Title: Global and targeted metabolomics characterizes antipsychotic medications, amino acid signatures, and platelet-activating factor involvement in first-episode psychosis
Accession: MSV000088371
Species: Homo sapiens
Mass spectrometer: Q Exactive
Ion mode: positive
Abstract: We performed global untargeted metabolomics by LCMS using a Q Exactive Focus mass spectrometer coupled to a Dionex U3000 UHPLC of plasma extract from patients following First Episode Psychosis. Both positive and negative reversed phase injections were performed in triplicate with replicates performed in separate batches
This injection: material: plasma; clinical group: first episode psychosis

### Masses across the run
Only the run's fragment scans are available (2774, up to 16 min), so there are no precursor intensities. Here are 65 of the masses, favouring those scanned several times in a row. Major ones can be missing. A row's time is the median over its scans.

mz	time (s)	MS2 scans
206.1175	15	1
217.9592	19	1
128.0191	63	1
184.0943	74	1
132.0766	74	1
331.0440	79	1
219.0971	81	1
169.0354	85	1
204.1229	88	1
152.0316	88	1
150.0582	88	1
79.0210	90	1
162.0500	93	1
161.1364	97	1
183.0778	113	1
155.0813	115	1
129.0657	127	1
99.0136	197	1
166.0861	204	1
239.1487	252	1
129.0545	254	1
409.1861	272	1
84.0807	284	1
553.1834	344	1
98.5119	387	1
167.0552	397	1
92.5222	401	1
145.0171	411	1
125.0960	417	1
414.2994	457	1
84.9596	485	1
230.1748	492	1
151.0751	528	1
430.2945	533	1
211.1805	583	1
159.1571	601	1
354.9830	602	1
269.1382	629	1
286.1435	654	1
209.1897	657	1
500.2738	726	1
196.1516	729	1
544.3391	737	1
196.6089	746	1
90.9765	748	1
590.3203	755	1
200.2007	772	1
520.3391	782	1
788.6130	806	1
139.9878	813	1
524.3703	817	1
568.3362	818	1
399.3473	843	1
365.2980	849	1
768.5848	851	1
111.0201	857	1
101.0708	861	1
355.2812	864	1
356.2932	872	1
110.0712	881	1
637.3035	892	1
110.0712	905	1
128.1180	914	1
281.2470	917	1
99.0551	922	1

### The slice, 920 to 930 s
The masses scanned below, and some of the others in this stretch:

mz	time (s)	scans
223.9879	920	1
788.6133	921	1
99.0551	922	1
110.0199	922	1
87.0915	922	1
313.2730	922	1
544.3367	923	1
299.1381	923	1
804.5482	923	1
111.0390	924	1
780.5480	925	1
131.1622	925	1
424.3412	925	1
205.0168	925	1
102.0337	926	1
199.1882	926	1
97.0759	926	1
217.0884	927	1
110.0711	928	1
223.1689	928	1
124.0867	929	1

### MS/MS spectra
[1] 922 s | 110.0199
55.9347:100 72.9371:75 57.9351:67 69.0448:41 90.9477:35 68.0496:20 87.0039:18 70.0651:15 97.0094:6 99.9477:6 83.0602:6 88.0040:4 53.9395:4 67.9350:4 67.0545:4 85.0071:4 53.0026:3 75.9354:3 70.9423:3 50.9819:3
Likely inorganic or metal-containing ion.

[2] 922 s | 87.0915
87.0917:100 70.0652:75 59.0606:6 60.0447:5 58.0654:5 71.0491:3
[M+H]+ of C4H10N2; best candidate, uncertain: Piperazine, C1CNCCN1. A better scan would help confirm this.
Peaks: m/z 58.0654 C3H8N+; m/z 59.0606 C2H7N2+; m/z 70.0652 C4H8N+; m/z 87.0917 C4H11N2+ precursor
Ranked candidates for C4H10N2 [M+H]+: Piperazine, C1CNCCN1 (64%); pyrrolidin-3-amine, NC1CCNC1 (3%); other (33%)

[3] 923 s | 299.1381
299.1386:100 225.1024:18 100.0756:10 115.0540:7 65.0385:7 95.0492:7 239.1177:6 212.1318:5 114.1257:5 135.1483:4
Best ion formula, uncertain: C17H19N2O3+.
Peaks: m/z 65.0385 C5H5+; m/z 95.0492 C6H7O+; m/z 100.0756 C5H10NO+; m/z 115.0540 C9H7+; m/z 225.1024 C14H13N2O+; m/z 239.1177 C15H15N2O+; m/z 299.1386 C17H19N2O3+ precursor

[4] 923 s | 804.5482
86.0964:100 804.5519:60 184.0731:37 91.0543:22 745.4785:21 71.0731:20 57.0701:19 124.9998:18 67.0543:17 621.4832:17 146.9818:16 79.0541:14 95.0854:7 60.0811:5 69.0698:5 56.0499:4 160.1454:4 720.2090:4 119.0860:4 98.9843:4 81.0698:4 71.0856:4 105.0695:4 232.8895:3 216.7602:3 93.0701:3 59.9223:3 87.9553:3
A weak lead: PC 36:4, C44H80NO8P, [M+Na]+. This spectrum alone may not be enough to confirm it.
Peaks: m/z 56.0499 C3H6N+; m/z 57.0701 C4H9+; m/z 60.0811 C3H10N+; m/z 67.0543 C5H7+; m/z 69.0698 C5H9+; m/z 79.0541 C6H7+; m/z 86.0964 C5H12N+; m/z 91.0543 C7H7+; m/z 95.0854 C7H11+; m/z 146.9818 C2H5NaO4P+; m/z 745.4785 C41H71NaO8P+; m/z 804.5519 C44H80NNaO8P+ precursor

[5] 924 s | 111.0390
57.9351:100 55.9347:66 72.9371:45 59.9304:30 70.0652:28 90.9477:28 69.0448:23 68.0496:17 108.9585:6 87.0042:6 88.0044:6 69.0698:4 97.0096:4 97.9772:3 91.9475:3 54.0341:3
Likely inorganic or metal-containing ion.

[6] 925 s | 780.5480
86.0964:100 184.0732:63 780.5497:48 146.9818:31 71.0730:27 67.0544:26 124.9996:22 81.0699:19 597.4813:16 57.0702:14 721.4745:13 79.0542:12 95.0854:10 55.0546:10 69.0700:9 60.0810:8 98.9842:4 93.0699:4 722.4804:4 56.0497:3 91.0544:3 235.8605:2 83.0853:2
A weak lead: PC 36:5, C44H78NO8P, [M+H]+.
Peaks: m/z 55.0546 C4H7+; m/z 57.0702 C4H9+; m/z 60.0810 C3H10N+; m/z 67.0544 C5H7+; m/z 69.0700 C5H9+; m/z 79.0542 C6H7+; m/z 81.0699 C6H9+; m/z 86.0964 C5H12N+; m/z 95.0854 C7H11+; m/z 98.9842 H4O4P+; m/z 124.9996 C2H6O4P+; m/z 184.0732 C5H15NO4P+; m/z 780.5497 C44H79NO8P+ precursor

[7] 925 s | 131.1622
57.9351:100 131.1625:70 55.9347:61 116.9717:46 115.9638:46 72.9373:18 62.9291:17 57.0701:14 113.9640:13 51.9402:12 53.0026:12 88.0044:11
Likely inorganic or metal-containing ion.

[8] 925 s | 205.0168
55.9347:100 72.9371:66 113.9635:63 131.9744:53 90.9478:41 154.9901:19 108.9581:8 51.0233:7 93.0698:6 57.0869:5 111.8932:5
Likely inorganic or metal-containing ion.

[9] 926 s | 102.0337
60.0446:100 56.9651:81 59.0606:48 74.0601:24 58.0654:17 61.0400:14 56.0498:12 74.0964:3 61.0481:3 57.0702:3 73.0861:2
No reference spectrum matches. Formula: undetermined.

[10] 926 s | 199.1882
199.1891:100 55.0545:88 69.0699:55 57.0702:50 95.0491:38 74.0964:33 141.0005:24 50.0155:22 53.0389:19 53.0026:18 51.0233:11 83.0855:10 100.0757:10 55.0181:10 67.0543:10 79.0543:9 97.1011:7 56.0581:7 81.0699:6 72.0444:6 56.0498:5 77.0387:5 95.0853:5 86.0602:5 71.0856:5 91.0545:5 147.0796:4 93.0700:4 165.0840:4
C12H24NO+; most likely C12H23NO as [M+H]+. No structure assigned. The selected precursor is its M+1 isotope peak.

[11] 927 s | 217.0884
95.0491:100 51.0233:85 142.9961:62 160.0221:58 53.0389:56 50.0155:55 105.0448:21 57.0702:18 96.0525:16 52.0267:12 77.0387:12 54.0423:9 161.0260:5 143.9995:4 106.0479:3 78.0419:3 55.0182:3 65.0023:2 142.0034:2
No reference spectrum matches. Formula: undetermined. Fragments with one fitting formula: 95.0491 C6H7O+, 57.0702 C4H9+, 53.0389 C4H5+, 51.0233 C4H3+.

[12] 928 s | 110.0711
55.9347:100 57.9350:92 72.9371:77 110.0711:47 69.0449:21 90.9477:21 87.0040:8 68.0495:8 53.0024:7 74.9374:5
Likely inorganic or metal-containing ion. A better scan would help confirm this.

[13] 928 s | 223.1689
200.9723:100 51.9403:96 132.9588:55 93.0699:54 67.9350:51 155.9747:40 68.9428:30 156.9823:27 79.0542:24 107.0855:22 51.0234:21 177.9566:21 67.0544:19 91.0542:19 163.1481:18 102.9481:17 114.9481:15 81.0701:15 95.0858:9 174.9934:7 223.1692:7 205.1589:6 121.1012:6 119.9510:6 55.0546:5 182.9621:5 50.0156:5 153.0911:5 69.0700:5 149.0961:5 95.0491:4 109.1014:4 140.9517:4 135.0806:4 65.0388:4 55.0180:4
C14H23O2+; most likely C14H22O2 as [M+H]+. No structure assigned. Some main peaks are unassigned, so the spectrum may be mixed.

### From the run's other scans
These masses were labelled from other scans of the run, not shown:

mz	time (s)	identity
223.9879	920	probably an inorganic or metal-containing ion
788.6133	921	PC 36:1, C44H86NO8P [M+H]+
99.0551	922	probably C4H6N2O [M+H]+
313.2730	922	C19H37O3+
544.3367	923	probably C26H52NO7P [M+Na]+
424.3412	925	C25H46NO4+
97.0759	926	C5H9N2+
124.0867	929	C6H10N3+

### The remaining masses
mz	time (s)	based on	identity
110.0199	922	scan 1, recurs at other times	probably an inorganic or metal-containing ion (perhaps background, or a peak's tail)
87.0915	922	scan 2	tentatively Piperazine, C4H10N2 [M+H]+
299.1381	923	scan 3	tentatively C17H19N2O3+
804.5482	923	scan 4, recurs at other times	tentatively PC 36:4, C44H80NO8P [M+Na]+ (perhaps background, or a peak's tail)
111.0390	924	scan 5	probably an inorganic or metal-containing ion
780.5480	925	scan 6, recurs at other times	tentatively PC 36:5, C44H78NO8P [M+H]+ (perhaps background, or a peak's tail)
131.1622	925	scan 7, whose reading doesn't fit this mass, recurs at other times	unknown (perhaps background, or a peak's tail)
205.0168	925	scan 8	probably an inorganic or metal-containing ion
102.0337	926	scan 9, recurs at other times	unknown (perhaps background, or a peak's tail)
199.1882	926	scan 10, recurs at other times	perhaps an isotope peak of C12H24NO+ (perhaps background, or a peak's tail)
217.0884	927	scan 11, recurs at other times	unknown (perhaps background, or a peak's tail)
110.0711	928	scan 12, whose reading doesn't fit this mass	unknown
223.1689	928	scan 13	probably C14H22O2 [M+H]+ (the spectrum may be mixed)